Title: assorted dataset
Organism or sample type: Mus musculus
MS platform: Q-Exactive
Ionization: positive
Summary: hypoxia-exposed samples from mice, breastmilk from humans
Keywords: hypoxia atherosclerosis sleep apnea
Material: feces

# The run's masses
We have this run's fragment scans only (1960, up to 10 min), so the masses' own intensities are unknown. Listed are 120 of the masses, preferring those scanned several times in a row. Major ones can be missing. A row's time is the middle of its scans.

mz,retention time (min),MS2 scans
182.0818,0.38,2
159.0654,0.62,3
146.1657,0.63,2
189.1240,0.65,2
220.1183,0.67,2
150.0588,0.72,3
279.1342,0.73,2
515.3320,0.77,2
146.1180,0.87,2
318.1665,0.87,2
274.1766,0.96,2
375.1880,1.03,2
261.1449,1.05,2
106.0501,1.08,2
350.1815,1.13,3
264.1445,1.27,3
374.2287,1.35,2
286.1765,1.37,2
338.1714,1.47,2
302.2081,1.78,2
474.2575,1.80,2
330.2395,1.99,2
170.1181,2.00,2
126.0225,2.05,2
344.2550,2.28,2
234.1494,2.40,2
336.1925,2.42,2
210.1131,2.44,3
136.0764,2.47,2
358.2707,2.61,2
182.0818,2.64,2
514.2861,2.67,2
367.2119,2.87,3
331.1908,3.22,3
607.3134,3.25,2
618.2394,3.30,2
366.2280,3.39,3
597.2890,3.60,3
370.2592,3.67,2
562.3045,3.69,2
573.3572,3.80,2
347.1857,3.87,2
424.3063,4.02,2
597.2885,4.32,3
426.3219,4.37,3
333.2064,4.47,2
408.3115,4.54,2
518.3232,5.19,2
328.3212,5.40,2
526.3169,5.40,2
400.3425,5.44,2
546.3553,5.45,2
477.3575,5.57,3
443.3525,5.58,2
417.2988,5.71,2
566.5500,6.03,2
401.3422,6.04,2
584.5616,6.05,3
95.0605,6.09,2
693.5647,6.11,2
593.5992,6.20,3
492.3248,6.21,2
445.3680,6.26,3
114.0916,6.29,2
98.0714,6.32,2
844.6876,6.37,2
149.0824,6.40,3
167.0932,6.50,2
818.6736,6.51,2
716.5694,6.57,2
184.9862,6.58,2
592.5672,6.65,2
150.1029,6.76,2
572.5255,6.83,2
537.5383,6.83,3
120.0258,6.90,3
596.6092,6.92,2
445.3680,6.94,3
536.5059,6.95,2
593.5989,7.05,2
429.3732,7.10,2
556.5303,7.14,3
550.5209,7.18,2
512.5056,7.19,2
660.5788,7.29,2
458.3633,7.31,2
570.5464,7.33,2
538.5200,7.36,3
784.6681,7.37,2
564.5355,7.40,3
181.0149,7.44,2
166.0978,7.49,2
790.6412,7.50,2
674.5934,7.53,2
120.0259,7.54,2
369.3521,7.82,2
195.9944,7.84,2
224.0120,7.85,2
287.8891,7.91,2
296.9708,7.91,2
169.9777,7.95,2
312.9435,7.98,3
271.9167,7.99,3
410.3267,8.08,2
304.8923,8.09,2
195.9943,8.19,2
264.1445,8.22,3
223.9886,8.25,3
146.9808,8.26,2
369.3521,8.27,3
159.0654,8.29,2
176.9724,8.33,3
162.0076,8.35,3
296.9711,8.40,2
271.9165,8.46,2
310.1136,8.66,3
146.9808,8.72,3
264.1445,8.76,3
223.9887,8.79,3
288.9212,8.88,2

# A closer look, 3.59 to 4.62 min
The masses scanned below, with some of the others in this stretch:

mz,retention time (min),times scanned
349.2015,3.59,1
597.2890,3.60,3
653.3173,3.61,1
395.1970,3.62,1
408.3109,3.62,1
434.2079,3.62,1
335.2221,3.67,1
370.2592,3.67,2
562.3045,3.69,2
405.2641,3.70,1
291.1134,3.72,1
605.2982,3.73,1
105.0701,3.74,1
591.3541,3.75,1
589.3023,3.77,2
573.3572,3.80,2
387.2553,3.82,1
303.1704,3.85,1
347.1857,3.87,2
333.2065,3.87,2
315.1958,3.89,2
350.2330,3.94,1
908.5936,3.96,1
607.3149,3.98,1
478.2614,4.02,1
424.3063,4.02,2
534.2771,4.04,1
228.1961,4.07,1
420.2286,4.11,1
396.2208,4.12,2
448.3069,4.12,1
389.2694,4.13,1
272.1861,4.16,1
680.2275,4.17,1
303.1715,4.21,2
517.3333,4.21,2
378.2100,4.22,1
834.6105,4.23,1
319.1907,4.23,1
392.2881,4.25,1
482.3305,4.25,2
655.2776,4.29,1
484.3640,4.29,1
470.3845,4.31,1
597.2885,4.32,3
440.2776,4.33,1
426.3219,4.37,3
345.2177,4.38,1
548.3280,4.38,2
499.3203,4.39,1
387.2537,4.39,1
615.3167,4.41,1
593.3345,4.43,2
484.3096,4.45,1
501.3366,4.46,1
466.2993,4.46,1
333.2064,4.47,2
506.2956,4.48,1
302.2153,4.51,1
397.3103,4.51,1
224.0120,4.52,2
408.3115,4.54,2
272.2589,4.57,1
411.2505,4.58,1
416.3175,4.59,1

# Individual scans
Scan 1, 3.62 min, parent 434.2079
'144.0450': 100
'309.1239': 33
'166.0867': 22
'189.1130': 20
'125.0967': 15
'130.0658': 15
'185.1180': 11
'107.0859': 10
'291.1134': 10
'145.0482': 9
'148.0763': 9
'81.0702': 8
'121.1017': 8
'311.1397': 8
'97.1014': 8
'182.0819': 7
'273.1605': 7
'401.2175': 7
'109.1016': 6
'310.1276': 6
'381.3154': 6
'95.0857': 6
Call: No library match. Candidate ion formulas, none certain: C25H28N3O4+, score 0.71. Top candidate: [M+H]+ of C25H27N3O4. Low-mass fragments fit 130.0658 C9H8N+, 125.0967 C8H13O+, 121.1017 C9H13+, 107.0859 C8H11+, 81.0702 C6H9+.

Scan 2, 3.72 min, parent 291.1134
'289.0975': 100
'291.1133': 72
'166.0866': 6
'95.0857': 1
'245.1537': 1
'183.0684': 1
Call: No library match. Candidate ion formulas, none certain: C18H15N2O2+, score 0.90. Top candidate: [M+H]+ of C18H14N2O2.

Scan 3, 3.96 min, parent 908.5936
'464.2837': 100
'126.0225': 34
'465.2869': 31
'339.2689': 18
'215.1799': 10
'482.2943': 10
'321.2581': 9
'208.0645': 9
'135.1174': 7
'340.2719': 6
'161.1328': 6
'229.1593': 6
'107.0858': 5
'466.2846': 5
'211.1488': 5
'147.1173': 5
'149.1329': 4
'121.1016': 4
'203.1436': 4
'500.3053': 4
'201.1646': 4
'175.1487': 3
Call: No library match. No formula scored well. Low-mass fragments fit 161.1328 C12H17+, 135.1174 C10H15+.

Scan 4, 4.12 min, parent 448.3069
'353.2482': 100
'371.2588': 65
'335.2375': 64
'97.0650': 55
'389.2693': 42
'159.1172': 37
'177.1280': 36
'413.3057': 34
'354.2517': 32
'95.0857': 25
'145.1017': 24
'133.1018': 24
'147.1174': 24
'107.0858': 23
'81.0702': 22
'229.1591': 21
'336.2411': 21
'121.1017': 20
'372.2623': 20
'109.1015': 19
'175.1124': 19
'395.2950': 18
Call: Peaks explained: 371.2588 C24H35O3+, 353.2482 C24H33O2+, 335.2375 C24H31O+. C26H42NO5+; most likely C26H38O5 as [M+NH4]+. No structure assigned. Class: Steroids and steroid derivatives.

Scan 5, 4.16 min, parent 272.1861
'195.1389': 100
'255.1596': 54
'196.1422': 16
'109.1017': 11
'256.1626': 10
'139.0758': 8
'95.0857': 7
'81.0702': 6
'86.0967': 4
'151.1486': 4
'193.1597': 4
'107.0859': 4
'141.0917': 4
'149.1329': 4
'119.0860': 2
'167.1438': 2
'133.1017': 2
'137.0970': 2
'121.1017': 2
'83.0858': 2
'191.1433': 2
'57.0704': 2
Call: Assigned ions: 255.1596 C14H23O4+, 195.1389 C12H19O2+. The ion is C14H26NO4+.

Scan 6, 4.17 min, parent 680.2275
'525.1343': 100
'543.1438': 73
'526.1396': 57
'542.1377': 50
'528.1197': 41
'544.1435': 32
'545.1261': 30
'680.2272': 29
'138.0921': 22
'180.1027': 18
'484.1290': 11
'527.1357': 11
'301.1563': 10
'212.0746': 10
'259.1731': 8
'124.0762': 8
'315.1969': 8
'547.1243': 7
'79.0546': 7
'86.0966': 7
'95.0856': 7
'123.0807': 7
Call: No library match. No formula scored well. Low-mass fragments fit 138.0921 C8H12NO+, 124.0762 C7H10NO+, 95.0856 C7H11+, 86.0966 C5H12N+, 79.0546 C6H7+.

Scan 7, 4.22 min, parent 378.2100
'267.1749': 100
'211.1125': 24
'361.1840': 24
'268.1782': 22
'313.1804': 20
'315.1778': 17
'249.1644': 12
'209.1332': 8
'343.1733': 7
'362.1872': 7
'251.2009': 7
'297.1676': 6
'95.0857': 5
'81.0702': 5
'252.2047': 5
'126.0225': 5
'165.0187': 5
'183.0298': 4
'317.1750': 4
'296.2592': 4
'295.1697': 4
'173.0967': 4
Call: Assigned product ions: 361.1840 C21H29O3S+, 313.1804 C20H25O3+, 267.1749 C19H23O+, 211.1125 C15H15O+. C21H32NO3S+; most likely C21H28O3S as [M+NH4]+. No structure assigned.

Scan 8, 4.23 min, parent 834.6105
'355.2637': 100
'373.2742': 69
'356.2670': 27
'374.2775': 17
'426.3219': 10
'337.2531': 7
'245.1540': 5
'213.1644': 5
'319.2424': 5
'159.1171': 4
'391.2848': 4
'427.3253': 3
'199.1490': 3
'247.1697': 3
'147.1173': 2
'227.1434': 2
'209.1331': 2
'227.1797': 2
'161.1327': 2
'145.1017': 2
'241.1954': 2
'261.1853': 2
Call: Fragment formulas: 373.2742 C24H37O3+, 355.2637 C24H35O2+. The ion is C48H84NO10+.

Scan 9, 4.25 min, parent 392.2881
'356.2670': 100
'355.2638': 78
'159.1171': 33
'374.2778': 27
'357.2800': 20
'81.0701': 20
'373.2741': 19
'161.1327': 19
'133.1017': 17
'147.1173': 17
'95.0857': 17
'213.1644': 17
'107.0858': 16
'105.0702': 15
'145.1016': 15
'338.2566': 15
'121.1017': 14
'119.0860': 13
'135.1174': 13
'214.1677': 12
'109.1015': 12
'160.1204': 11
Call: C24H39O4+; most likely C24H38O4 as [M+H]+. No structure assigned. Class: Steroids and steroid derivatives. The selected precursor is its M+1 isotope peak.

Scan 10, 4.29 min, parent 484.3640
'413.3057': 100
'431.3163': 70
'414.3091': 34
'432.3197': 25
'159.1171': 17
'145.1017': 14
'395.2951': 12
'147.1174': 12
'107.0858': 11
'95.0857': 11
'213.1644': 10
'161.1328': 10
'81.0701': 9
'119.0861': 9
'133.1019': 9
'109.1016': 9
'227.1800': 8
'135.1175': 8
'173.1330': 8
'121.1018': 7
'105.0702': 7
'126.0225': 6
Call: Fragments: 431.3163 C27H43O4+, 413.3057 C27H41O3+, 159.1171 C12H15+. C27H50NO6+; most likely C27H46O6 as [M+NH4]+. No structure assigned. Class: Steroids and steroid derivatives.
Structure candidates for C27H46O6 [M+NH4]+, most likely first: CC(CCC(O)C(C)C(=O)O)C1CCC2C3C(O)CC4CC(O)CCC4(C)C3CC(O)C12C, p=13%; CC(CCCC(C)(O)C(=O)O)C1CCC2C3C(O)CC4CC(O)CCC4(C)C3CC(O)C12C, p=11%; CC(CCC(O)C(C)C(=O)O)C1C(O)CC2C3C(O)CC4CC(O)CCC4(C)C3CCC21C, p=3%; something else, p=73%

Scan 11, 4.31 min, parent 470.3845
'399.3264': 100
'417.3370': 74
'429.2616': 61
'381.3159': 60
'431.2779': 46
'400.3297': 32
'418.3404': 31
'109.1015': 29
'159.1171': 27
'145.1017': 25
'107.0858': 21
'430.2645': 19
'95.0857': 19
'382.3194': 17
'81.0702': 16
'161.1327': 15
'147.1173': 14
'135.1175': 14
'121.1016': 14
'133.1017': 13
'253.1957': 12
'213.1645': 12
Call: C27H52NO5+; most likely C27H48O5 as [M+NH4]+. No structure assigned. Class: Steroids and steroid derivatives.
Structure candidates for C27H48O5 [M+NH4]+, most likely first: 5beta-Bufol, CC(CCCC(C)(O)CO)C1CCC2C3C(O)CC4CC(O)CCC4(C)C3CC(O)C12C, p=14%; 5b-Cholestane-3a,7a,12a,24,25-pentol, CC(CCC(O)C(C)(C)O)C1CCC2C3C(O)CC4CC(O)CCC4(C)C3CC(O)C12C, p=8%; 5b-Cholestane-3a,7a,12a,23R,25-pentol, CC(CC(O)CC(C)(C)O)C1CCC2C3C(O)CC4CC(O)CCC4(C)C3CC(O)C12C, p=5%; 5beta-cholestane-3alpha,7alpha,12alpha,24,26-pentol, CC(CO)C(O)CCC(C)C1CCC2C3C(O)CC4CC(O)CCC4(C)C3CC(O)C12C, p=4%; something else, p=69%

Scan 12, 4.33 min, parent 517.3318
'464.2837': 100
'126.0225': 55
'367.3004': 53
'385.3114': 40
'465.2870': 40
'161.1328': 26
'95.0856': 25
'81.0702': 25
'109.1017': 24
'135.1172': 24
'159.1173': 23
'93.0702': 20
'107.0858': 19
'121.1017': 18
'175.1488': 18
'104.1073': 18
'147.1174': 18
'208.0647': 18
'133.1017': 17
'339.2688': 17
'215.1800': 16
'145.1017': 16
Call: Peaks explained: 464.2837 C26H42NO4S+, 126.0225 C2H8NO3S+. Ion formula probably C26H49N2O6S+.
Structure candidates for C26H45NO6S [M+NH4]+, most likely first: Taurochenodeoxycholic acid, CC(CCC(=O)NCCS(=O)(=O)O)C1CCC2C3C(O)CC4CC(O)CCC4(C)C3CCC12C, p=11%; Taurodeoxycholic acid, CC(CCC(=O)NCCS(=O)(=O)O)C1CCC2C3CCC4CC(O)CCC4(C)C3CC(O)C12C, p=6%; something else, p=83%

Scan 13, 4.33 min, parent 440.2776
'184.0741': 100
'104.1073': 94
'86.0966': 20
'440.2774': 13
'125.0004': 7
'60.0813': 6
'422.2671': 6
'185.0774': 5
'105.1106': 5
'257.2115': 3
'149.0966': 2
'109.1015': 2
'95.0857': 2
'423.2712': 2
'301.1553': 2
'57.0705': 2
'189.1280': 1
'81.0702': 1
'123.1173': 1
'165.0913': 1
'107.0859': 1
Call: Fragment formulas: 184.0741 C5H15NO4P+, 104.1073 C5H14NO+, 86.0966 C5H12N+. lysophosphatidylcholine; LPC 12:0; C20H42NO7P; [M+H]+. The spectrum gives chain length, not branching or attachment site.

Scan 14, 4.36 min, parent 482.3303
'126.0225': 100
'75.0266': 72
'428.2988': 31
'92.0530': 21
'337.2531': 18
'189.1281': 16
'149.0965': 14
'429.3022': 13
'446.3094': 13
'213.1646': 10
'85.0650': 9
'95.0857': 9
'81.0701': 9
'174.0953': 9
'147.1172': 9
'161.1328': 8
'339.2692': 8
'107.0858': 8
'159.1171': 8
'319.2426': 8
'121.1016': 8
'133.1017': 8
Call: Assigned product ions: 428.2988 C27H42NOS+, 337.2531 C24H33O+, 189.1281 C13H17O+, 126.0225 C2H8NO3S+, 92.0530 C3H10NS+, 75.0266 C3H7S+. C27H48NO4S+; most likely C27H47NO4S as [M+H]+. No structure assigned. Class: Steroids and steroid derivatives.
Structure candidates for C27H47NO4S [M+H]+, most likely first: CSCCNC(=O)CCC(C)C1CCC2C3C(O)CC4CC(O)CCC4(C)C3CC(O)C12C, p=47%; CSCCNC(=O)CCC(C)C1CCC2C3C(O)C(O)C4CC(O)CCC4(C)C3CCC12C, p=17%; something else, p=36%

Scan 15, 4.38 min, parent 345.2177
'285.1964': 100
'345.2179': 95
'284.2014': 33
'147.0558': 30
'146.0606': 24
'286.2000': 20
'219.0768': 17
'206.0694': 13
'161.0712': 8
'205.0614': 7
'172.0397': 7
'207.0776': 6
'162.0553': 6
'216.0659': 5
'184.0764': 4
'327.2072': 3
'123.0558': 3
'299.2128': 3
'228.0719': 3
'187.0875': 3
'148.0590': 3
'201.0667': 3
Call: Fragment formulas: 285.1964 C18H25N2O+, 284.2014 C19H26NO+, 147.0558 C8H7N2O+, 146.0606 C9H8NO+. C20H29N2O3+; most likely C20H28N2O3 as [M+H]+. No structure assigned.

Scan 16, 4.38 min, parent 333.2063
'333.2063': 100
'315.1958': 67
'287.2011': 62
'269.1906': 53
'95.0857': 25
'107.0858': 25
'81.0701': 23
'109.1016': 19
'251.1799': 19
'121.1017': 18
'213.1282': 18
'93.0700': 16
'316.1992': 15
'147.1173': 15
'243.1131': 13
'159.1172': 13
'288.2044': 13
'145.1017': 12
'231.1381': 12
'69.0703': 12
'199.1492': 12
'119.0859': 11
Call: Assigned ions: 315.1958 C20H27O3+, 287.2011 C19H27O2+, 269.1906 C19H25O+, 107.0858 C8H11+, 95.0857 C7H11+, 81.0701 C6H9+. The ion is C20H29O4+.

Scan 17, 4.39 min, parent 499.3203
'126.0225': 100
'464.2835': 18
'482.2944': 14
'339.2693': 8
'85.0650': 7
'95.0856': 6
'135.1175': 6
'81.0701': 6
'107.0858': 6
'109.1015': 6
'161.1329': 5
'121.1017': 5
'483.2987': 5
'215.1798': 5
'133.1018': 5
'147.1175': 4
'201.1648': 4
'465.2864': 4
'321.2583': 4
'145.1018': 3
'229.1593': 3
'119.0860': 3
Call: Assigned product ions: 482.2944 C26H44NO5S+, 464.2835 C26H42NO4S+, 126.0225 C2H8NO3S+. Ion formula probably C26H47N2O5S+.
Structure candidates, most likely first: CC(CCC(=O)NCCS(=O)(=O)O)C1CCC2C3CC=C4CC(O)CCC4(C)C3CCC12C as [M+NH4]+, p=9%; CC(CCC(=O)NCCS(=O)(=O)O)C1CCC2C3C(O)CC4CC=CCC4(C)C3CCC12C as [M+NH4]+ (in silico), p=3%; CC(CCC(=O)NCCS(=O)(=O)O)C1CCC2C3C(O)CC4CC(N)CCC4(C)C3CCC12C as [M+H]+, p=3%; something else, p=85%

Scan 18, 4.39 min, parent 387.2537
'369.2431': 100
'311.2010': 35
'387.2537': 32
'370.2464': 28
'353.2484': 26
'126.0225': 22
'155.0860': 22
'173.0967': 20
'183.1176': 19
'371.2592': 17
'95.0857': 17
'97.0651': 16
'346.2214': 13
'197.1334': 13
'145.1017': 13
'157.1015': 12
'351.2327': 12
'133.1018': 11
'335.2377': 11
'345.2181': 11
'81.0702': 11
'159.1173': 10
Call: Assigned ions: 369.2431 C24H33O3+, 311.2010 C21H27O2+, 155.0860 C12H11+. The ion is C24H35O4+. Class: Steroids and steroid derivatives.

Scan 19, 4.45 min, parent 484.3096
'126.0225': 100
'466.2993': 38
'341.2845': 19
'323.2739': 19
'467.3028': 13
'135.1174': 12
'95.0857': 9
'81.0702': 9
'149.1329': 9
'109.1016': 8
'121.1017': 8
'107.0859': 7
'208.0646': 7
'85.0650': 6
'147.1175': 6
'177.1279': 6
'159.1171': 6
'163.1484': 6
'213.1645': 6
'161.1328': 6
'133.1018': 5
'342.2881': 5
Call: Assigned ions: 466.2993 C26H44NO4S+, 126.0225 C2H8NO3S+. [M+H]+, C26H45NO5S, CC(CCC(=O)NCCS(=O)(=O)O)C1CCC2C3CCC4CC(O)CCC4(C)C3CCC12C, Taurolithocholic acid [level 2]. Compound class: Steroids and steroid derivatives.

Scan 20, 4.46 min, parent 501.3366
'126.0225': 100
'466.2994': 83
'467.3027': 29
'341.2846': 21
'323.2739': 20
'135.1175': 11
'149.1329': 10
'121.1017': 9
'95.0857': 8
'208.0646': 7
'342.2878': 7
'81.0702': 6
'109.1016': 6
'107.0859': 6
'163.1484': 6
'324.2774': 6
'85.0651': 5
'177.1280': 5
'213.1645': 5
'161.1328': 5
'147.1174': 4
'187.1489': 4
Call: Comes out with scan 19, and together they fit one molecule, C26H45NO5S, as [M+H]+ there and [M+NH4]+ here. Assigned ions: 341.2846 C24H37O+, 323.2739 C24H35+, 149.1329 C11H17+, 135.1175 C10H15+, 126.0225 C2H8NO3S+, 121.1017 C9H13+. [M+NH4]+ of C26H45NO5S. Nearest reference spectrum Taurolithocholic acid, CC(CCC(=O)NCCS(=O)(=O)O)C1CCC2C3CCC4CC(O)CCC4(C)C3CCC12C; the fit is partial, so an isomer is as likely. The spectrum does not separate it from (((7b)-7-hydroxy-24-oxocholan-24-yl)amino)ethanesulfonic acid (CC(CCC(=O)NCCS(=O)(=O)O)C1CCC2C3C(O)CC4CCCCC4(C)C3CCC12C).

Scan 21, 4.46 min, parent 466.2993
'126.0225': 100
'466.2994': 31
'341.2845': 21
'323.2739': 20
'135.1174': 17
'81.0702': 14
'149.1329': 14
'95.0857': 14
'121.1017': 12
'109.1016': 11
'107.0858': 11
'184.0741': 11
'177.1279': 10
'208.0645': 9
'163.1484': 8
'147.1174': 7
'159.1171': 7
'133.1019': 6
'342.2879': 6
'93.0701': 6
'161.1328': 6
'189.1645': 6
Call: Appears at about the same time as scan 19, and the two masses fit one molecule, C26H45NO5S, as [M+H]+ there and [M+H-H2O]+ here. So this ion is probably C26H44NO4S+.

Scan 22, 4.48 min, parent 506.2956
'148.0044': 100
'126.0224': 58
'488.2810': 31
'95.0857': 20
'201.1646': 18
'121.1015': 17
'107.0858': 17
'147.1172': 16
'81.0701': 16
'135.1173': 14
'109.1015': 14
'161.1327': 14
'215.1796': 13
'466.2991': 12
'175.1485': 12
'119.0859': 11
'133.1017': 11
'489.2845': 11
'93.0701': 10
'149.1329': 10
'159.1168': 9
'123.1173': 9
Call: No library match. No formula scored well. Low-mass fragments fit 147.1172 C11H15+, 121.1015 C9H13+, 107.0858 C8H11+, 95.0857 C7H11+, 81.0701 C6H9+.

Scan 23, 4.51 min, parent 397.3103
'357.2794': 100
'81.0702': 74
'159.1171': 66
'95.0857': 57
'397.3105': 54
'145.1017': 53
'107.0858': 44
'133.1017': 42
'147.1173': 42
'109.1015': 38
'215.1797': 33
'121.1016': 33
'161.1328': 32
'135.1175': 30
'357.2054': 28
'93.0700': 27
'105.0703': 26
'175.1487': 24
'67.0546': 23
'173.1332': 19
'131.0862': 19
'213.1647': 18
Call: Fragment formulas: 357.2794 C24H37O2+, 159.1171 C12H15+, 95.0857 C7H11+, 81.0702 C6H9+. The ion is C27H41O2+. Class: Steroids and steroid derivatives.

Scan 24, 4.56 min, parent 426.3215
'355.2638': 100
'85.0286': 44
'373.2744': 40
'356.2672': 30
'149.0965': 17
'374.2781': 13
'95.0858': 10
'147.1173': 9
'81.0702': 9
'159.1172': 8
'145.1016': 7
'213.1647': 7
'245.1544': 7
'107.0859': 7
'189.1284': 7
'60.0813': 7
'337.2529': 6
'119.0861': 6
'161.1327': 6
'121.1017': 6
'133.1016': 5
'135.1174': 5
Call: Fragment formulas: 373.2744 C24H37O3+, 355.2638 C24H35O2+, 149.0965 C10H13O+, 147.1173 C11H15+, 95.0858 C7H11+, 85.0286 C4H5O2+. acylcarnitine; CAR 17:2;O; C24H43NO5; [M+H]+. The places of the oxygens and of any double bond are not determined.

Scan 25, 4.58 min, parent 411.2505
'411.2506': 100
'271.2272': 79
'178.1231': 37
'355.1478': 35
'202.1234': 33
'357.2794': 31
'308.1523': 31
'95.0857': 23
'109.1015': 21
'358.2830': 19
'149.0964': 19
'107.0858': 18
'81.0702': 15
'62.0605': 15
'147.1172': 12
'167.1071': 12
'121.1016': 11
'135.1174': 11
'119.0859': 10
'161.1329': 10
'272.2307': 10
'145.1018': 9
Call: The ion is C24H36NaO4+. Another ion of the same compound would help confirm this.

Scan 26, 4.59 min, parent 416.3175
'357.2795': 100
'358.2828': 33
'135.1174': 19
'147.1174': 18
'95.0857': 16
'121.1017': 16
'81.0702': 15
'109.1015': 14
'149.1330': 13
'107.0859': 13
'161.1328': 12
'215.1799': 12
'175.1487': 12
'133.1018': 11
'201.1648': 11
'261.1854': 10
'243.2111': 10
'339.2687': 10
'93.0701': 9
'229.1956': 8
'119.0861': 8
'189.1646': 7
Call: Fragment formulas: 357.2795 C24H37O2+, 135.1174 C10H15+. The ion is C26H42NO3+. Class: Steroids and steroid derivatives.

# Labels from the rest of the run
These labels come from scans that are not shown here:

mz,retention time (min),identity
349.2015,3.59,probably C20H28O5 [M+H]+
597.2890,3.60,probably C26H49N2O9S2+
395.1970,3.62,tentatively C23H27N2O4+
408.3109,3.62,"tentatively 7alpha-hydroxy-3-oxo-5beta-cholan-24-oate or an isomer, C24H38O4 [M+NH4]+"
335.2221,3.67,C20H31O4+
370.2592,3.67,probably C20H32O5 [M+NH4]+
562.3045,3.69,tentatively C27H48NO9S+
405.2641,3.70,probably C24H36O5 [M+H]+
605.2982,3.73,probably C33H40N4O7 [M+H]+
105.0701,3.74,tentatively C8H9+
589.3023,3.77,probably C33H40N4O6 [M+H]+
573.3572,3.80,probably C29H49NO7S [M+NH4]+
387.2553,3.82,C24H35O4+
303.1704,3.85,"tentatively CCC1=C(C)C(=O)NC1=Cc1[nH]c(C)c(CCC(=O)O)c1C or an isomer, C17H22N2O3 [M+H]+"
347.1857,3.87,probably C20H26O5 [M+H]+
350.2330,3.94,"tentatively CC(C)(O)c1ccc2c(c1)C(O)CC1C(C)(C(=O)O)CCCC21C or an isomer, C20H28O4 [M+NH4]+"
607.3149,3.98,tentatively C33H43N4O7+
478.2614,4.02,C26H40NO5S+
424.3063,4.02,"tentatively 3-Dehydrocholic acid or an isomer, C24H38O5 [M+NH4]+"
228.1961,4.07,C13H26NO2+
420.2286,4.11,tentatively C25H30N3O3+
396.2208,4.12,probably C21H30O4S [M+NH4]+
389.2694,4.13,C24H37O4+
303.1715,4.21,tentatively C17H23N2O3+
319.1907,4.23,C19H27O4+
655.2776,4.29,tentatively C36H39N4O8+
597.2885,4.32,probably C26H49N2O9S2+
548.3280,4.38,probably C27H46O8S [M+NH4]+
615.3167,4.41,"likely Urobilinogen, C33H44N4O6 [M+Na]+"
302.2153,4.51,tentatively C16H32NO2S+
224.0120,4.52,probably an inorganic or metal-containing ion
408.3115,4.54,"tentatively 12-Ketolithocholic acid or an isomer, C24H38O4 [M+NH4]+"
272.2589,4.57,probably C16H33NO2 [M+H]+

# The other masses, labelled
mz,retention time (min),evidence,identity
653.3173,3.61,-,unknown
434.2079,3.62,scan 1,unknown
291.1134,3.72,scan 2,unknown
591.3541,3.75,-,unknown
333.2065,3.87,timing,probably [M+H]+ of the molecule that gives 350.2330 (C20H28O4)
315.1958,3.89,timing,probably [M+H-H2O]+ of the molecule that gives 350.2330 (C20H28O4)
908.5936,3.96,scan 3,unknown
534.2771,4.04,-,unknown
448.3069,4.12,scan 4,probably C26H38O5 [M+NH4]+
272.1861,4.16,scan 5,C14H26NO4+
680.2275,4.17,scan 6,unknown
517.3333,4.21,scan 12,tentatively C26H49N2O6S+
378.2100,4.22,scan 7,probably C21H28O3S [M+NH4]+
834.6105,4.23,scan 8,C48H84NO10+
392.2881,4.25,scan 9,perhaps an isotope peak of C24H39O4+
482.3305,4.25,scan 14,probably C27H47NO4S [M+H]+
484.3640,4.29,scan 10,probably C27H46O6 [M+NH4]+
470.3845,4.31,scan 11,probably C27H48O5 [M+NH4]+
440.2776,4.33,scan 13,"LPC 12:0, C20H42NO7P [M+H]+"
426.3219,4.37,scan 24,"CAR 17:2;O, C24H43NO5 [M+H]+"
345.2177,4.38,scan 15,probably C20H28N2O3 [M+H]+
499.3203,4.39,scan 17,tentatively C26H47N2O5S+
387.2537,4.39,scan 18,C24H35O4+
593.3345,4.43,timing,probably [M+H]+ of the molecule that gives 615.3167 (likely Urobilinogen)
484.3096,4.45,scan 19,"putatively Taurolithocholic acid, C26H45NO5S [M+H]+"
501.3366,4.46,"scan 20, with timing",probably [M+NH4]+ of the molecule that gives 484.3096 (putatively Taurolithocholic acid)
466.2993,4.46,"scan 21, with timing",probably [M+H-H2O]+ of the molecule that gives 484.3096 (putatively Taurolithocholic acid)
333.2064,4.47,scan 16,C20H29O4+
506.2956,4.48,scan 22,unknown
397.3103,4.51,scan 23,C27H41O2+
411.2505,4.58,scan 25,probably C24H36NaO4+
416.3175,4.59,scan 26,C26H42NO3+

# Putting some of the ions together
- At 3.94 min, 3 masses probably come from one molecule, tentatively CC(C)(O)c1ccc2c(c1)C(O)CC1C(C)(C(=O)O)CCCC21C or an isomer (C20H28O4): 350.2330 [M+NH4]+, 333.2065 [M+H]+ and 315.1958 [M+H-H2O]+.
- At 4.41 min, 2 masses probably come from one molecule, likely Urobilinogen (C33H44N4O6): 615.3167 [M+Na]+ and 593.3345 [M+H]+.
- At 4.45 min, 3 masses probably come from one molecule, putatively Taurolithocholic acid (C26H45NO5S): 484.3096 [M+H]+, 501.3366 [M+NH4]+ and 466.2993 [M+H-H2O]+.